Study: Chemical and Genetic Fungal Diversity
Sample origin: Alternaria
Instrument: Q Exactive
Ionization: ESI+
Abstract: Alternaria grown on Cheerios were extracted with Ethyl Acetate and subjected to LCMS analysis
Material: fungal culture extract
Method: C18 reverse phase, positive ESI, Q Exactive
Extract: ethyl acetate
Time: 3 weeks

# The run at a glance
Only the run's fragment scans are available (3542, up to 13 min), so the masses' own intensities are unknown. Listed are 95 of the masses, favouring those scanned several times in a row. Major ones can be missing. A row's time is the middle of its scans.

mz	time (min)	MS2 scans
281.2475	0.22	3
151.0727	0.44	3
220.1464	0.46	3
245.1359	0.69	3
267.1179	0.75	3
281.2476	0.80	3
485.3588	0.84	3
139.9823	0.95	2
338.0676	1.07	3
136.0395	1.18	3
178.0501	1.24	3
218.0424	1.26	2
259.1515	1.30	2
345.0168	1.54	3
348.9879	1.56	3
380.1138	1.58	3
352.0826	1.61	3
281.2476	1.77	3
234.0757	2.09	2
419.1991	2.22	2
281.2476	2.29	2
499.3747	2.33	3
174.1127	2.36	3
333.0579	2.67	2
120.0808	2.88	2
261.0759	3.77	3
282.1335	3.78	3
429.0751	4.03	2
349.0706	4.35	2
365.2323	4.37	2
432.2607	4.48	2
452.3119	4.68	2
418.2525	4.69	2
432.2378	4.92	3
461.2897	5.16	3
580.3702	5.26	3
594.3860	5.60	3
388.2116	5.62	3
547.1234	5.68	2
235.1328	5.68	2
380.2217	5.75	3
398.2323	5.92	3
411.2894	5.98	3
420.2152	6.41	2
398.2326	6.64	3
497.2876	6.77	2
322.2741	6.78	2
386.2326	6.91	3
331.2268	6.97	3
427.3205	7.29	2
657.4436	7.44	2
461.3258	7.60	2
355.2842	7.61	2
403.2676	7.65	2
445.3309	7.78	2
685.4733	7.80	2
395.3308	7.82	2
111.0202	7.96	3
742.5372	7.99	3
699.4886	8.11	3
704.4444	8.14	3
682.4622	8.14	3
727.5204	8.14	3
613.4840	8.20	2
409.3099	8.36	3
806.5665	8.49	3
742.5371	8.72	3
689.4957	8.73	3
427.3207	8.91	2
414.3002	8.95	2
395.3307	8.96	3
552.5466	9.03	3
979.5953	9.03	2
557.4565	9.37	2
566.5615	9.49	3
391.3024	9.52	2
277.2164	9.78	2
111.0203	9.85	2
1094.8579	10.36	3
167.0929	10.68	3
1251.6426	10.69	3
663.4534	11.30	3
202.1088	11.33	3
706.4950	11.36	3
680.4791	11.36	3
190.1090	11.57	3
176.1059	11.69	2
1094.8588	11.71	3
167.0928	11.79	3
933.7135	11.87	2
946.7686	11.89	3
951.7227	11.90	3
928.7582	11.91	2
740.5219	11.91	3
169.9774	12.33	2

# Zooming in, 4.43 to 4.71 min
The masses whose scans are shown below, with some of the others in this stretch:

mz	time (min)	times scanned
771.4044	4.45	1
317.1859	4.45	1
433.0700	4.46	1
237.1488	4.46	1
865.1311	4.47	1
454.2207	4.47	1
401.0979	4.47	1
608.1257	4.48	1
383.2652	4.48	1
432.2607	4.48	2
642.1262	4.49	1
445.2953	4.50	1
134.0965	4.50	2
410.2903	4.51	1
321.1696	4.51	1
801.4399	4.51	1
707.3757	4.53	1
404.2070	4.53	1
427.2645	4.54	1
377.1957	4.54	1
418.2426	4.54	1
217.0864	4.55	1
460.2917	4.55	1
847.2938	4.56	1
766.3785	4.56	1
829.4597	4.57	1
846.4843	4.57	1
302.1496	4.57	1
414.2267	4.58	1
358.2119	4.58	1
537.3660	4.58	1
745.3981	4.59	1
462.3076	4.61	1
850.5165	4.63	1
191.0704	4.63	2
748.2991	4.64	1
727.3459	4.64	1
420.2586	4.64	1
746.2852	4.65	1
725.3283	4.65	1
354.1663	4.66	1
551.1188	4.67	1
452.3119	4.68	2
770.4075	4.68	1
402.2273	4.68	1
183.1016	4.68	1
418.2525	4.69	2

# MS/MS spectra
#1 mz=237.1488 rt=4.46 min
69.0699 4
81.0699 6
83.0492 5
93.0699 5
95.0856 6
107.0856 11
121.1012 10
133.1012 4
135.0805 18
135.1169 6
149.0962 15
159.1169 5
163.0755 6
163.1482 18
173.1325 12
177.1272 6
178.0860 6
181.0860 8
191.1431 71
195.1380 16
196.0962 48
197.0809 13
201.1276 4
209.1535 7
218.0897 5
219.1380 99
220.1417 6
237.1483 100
Ion C14H21O3+, likely [M+H]+ of C14H20O3; structure open.
Peak formulas, by exact mass:
237.1483: precursor
219.1380: C14H19O2+ loss of H2O
209.1535: C13H21O2+ loss of CO
201.1276: C14H17O+ loss of 2 H2O
195.1380: C12H19O2+ loss of C2H2O
191.1431: C13H19O+ loss of CH2O2
181.0860: C10H13O3+ loss of C4H8
177.1272: C12H17O+ loss of C2H4O2
173.1325: C13H17+ loss of CH2O2 + H2O
163.1482: C12H19+ loss of C2H2O3
163.0755: C10H11O2+ loss of C4H10O
159.1169: C12H15+ loss of C2H6O3
149.0962: C10H13O+ loss of C4H8O2
135.1169: C10H15+ loss of C4H6O3
135.0805: C9H11O+ loss of C5H10O2
133.1012: C10H13+ loss of C4H8O3
121.1012: C9H13+ loss of C5H8O3
107.0856: C8H11+ loss of C6H10O3
95.0856: C7H11+ loss of C7H10O3
93.0699: C7H9+ loss of C7H12O3
83.0492: C5H7O+ loss of C9H14O2
81.0699: C6H9+ loss of C8H12O3
69.0699: C5H9+ loss of C9H12O3

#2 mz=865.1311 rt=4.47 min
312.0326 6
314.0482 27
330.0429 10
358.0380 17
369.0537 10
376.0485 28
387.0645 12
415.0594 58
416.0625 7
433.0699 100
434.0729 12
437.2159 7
Best ion formula, uncertain: C38H33N4O16S2+.

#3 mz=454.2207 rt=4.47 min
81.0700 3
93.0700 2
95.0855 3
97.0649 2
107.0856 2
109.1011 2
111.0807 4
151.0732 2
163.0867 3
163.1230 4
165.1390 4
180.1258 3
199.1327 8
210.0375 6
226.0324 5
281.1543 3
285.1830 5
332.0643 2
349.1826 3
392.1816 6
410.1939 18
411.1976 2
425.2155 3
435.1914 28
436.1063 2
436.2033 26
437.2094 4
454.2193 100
Best ion formula, uncertain: C24H33NNaO6+. A better scan would help confirm this.

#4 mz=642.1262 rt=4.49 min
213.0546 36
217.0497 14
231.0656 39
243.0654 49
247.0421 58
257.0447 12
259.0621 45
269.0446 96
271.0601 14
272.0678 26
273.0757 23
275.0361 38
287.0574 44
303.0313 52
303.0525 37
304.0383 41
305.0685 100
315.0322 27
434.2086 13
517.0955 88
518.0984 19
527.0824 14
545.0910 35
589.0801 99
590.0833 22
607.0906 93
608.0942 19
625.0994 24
Best ion formula, uncertain: C30H28NO13S+. This ion alone may not settle the call.
Peak formulas, by exact mass:
625.0994: C30H25O13S+ loss of NH3
607.0906: C30H23O12S+ loss of H2O + NH3
589.0801: C30H21O11S+ loss of 2 H2O + NH3
545.0910: C29H21O9S+
527.0824: C25H19O13+ loss of C5H9NS
517.0955: C28H21O8S+ loss of C2H7NO5
315.0322: C16H11O5S+
305.0685: C12H17O7S+
273.0757: C15H13O5+
272.0678: C15H12O5+•
271.0601: C15H11O5+
269.0446: C15H9O5+
259.0621: C17H9NO2+•
257.0447: C14H9O5+
247.0421: C13H11O3S+
243.0654: C14H11O4+
231.0656: C13H11O4+
217.0497: C12H9O4+
213.0546: C13H9O3+

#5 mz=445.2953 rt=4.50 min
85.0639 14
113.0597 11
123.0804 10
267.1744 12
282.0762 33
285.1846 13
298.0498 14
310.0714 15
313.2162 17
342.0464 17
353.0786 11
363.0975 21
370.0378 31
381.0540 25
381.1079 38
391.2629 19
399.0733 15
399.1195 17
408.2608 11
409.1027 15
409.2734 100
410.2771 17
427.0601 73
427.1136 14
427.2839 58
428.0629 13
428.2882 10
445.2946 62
Ion C27H41O5+, likely [M+H]+ of C27H40O5; structure open.

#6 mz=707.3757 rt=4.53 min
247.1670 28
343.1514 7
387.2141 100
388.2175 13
Tentative formulas, best first: C39H56NaO10+ 0.44.

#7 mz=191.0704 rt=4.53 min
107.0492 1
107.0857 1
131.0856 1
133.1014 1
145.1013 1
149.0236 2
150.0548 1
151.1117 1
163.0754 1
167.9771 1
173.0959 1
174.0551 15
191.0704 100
Best ion formula, uncertain: C11H11O3+. A better scan would help confirm this.

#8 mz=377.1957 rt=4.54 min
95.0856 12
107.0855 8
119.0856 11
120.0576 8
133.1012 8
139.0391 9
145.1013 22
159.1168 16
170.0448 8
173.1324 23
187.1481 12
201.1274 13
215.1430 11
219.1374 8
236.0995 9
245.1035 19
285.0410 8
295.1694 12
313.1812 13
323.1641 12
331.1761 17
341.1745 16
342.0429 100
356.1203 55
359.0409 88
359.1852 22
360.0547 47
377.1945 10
The ion is C21H29O6+. A better scan would help confirm this. Much of the strong signal is not assigned to this ion.

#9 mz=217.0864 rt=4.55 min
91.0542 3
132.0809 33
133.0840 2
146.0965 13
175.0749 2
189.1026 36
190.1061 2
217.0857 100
Low-mass fragments fit 91.0542 C7H7+.

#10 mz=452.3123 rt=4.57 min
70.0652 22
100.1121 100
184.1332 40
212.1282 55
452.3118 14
Ion C24H42N3O5+, likely [M+H]+ of C24H41N3O5; structure open. Likely class: Peptidomimetics.
Peak formulas, by exact mass:
452.3118: precursor
212.1282: C11H18NO3+
184.1332: C10H18NO2+
100.1121: C6H14N+
70.0652: C4H8N+

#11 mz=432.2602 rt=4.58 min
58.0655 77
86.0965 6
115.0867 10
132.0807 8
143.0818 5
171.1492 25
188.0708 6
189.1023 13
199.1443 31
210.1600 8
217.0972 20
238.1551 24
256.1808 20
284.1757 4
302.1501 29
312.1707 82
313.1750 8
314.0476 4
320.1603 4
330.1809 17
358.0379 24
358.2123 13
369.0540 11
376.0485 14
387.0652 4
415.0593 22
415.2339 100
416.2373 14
Tentatively Tentoxin, CC(C)CC1NC(=O)C(C)N(C)C(=O)CNC(=O)C(=Cc2ccccc2)N(C)C1=O or a related isomer (C22H30N4O4, [M+NH4]+).
Peak formulas, by exact mass:
415.2339: C22H31N4O4+ loss of NH3
358.2123: C20H28N3O3+ loss of C2H6N2O
330.1809: C18H24N3O3+ loss of C4H10N2O
320.1603: C16H22N3O4+ loss of C6H12N2
312.1707: C18H22N3O2+ loss of C4H12N2O2
302.1501: C16H20N3O3+ loss of C6H14N2O
284.1757: C17H22N3O+ loss of C5H12N2O3
256.1808: C16H22N3+ loss of C6H12N2O4
238.1551: C12H20N3O2+ loss of C10H14N2O2
217.0972: C12H13N2O2+
210.1600: C11H20N3O+
199.1443: C10H19N2O2+
189.1023: C11H13N2O+
188.0708: C11H10NO2+
171.1492: C9H19N2O+
143.0818: C6H11N2O2+
132.0807: C9H10N+
115.0867: C5H11N2O+
86.0965: C5H12N+
58.0655: C3H8N+

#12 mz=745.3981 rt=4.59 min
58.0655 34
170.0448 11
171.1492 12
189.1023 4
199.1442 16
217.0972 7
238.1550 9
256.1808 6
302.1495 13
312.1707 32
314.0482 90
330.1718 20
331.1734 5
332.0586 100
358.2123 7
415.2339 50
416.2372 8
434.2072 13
Low-mass fragments fit 171.1492 C9H19N2O+, 170.0448 C7H8NO4+, 58.0655 C3H8N+.

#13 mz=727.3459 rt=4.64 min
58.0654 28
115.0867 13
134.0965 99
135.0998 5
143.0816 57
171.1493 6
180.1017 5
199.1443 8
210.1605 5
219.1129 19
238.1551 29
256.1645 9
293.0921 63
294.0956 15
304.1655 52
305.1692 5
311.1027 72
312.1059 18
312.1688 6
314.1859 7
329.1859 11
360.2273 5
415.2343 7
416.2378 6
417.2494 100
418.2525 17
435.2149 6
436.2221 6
Low-mass fragments fit 171.1493 C9H19N2O+, 143.0816 C6H11N2O2+, 134.0965 C9H12N+, 115.0867 C5H11N2O+, 58.0654 C3H8N+.

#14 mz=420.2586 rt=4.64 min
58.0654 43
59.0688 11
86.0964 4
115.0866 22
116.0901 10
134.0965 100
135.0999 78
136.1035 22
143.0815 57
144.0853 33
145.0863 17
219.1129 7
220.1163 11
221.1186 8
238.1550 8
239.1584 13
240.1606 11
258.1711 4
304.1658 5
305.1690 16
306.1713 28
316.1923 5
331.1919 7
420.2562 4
Low-mass fragments fit 145.0863 C7H13O3+, 143.0815 C6H11N2O2+, 134.0965 C9H12N+, 115.0866 C5H11N2O+, 58.0654 C3H8N+.

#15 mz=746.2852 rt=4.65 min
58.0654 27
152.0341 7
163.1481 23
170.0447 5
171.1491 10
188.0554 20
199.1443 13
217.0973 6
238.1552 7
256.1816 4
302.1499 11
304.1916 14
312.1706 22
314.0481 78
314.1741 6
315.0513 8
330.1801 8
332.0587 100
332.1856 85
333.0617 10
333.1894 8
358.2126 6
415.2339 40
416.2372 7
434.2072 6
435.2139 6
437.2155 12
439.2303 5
Low-mass fragments fit 171.1491 C9H19N2O+, 163.1481 C12H19+, 58.0654 C3H8N+.

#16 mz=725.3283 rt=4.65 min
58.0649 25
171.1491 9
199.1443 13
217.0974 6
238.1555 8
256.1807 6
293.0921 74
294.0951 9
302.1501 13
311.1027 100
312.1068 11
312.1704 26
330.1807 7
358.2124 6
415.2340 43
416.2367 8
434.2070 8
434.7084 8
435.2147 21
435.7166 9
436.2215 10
Low-mass fragments fit 171.1491 C9H19N2O+, 58.0649 C3H8N+.

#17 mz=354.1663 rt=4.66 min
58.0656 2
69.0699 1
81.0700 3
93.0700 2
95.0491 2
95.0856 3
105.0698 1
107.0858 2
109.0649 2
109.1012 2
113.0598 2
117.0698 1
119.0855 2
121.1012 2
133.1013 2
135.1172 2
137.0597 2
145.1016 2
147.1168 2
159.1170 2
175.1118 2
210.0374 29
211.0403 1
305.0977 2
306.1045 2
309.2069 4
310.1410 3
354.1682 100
Low-mass fragments fit 159.1170 C12H15+, 147.1168 C11H15+, 145.1016 C11H13+, 135.1172 C10H15+, 133.1013 C10H13+, 121.1012 C9H13+, 119.0855 C9H11+, 113.0598 C6H9O2+, 109.1012 C8H13+, 109.0649 C7H9O+, 107.0858 C8H11+, 95.0856 C7H11+, 95.0491 C6H7O+, 93.0700 C7H9+, 81.0700 C6H9+, 58.0656 C3H8N+.

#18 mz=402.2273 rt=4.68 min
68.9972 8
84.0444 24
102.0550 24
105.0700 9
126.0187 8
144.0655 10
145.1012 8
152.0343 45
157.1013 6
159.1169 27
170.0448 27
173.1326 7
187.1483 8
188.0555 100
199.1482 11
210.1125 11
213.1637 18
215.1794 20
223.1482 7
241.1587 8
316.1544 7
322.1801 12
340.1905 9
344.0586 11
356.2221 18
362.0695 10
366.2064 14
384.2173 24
The ion is C23H32NO5+.
Peak formulas, by exact mass:
384.2173: C23H30NO4+ loss of H2O
366.2064: C23H28NO3+ loss of 2 H2O
356.2221: C22H30NO3+ loss of CH2O2
340.1905: C21H26NO3+ loss of C2H6O2
322.1801: C21H24NO2+
316.1544: C18H22NO4+ loss of C5H10O
241.1587: C17H21O+ loss of C6H11NO4
223.1482: C17H19+ loss of C6H13NO5
215.1794: C16H23+ loss of C7H9NO5
213.1637: C16H21+ loss of C7H11NO5
210.1125: C11H16NO3+ loss of C12H16O2
199.1482: C15H19+
188.0555: C7H10NO5+
187.1483: C14H19+
173.1326: C13H17+
170.0448: C7H8NO4+
159.1169: C12H15+
157.1013: C12H13+
152.0343: C7H6NO3+
145.1012: C11H13+
144.0655: C6H10NO3+
126.0187: C5H4NO3+
105.0700: C8H9+
102.0550: C4H8NO2+
84.0444: C4H6NO+
68.9972: C3HO2+

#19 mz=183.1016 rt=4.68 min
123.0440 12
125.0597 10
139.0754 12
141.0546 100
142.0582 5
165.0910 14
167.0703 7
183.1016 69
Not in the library, but it fragments like 2-Methyl-5-(prop-1-en-2-yl)cyclohex-3-enone (C=C(C)C1C=CC(C)C(=O)C1) offset by +31.9898 = +O2. That gives C10H14O3 ([M+H]+). The link is tentative.
Peak formulas, by exact mass:
183.1016: precursor
165.0910: C10H13O2+ loss of H2O
141.0546: C7H9O3+ loss of C3H6
139.0754: C8H11O2+ loss of C2H4O
125.0597: C7H9O2+ loss of C3H6O
123.0440: C7H7O2+ loss of C3H8O

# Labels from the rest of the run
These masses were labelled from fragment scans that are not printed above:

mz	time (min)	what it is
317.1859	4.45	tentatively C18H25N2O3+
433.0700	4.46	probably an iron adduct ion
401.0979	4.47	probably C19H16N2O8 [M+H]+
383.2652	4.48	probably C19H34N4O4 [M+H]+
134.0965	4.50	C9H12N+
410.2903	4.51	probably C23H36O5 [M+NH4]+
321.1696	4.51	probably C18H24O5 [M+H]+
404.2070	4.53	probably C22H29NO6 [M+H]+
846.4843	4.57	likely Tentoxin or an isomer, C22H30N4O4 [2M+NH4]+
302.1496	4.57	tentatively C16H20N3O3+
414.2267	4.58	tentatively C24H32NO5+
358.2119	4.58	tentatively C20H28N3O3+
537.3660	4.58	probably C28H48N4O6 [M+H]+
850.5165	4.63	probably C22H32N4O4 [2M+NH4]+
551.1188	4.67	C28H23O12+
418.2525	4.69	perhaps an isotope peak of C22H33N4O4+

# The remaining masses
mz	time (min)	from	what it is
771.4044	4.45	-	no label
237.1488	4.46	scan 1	probably C14H20O3 [M+H]+
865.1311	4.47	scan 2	tentatively C38H33N4O16S2+
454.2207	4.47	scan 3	tentatively C24H33NNaO6+
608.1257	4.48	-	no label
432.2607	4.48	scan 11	tentatively Tentoxin or an isomer, C22H30N4O4 [M+NH4]+
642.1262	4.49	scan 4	tentatively C30H28NO13S+
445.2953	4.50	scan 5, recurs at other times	probably C27H40O5 [M+H]+ (perhaps background, or a peak's tail)
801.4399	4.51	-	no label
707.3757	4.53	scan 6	no label
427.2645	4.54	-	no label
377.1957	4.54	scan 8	probably C21H29O6+ (the spectrum may be mixed)
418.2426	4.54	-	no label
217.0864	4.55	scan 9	no label
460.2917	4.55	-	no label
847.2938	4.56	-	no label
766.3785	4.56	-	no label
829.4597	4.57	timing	probably [2M+H]+ of the molecule that gives 846.4843 (likely Tentoxin or an isomer)
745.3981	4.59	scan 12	no label
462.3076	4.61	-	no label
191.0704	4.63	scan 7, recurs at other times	tentatively C11H11O3+ (perhaps background, or a peak's tail)
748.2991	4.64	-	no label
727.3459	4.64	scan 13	no label
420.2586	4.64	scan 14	no label
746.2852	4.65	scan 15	no label
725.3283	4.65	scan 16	no label
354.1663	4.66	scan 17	no label
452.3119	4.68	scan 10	probably C24H41N3O5 [M+H]+
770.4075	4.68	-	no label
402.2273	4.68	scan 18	C23H32NO5+
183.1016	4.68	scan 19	probably C10H14O3 [M+H]+

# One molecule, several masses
- At 4.57 min, 2 masses probably come from one molecule, likely Tentoxin or an isomer (C22H30N4O4): 846.4843 [2M+NH4]+ and 829.4597 [2M+H]+.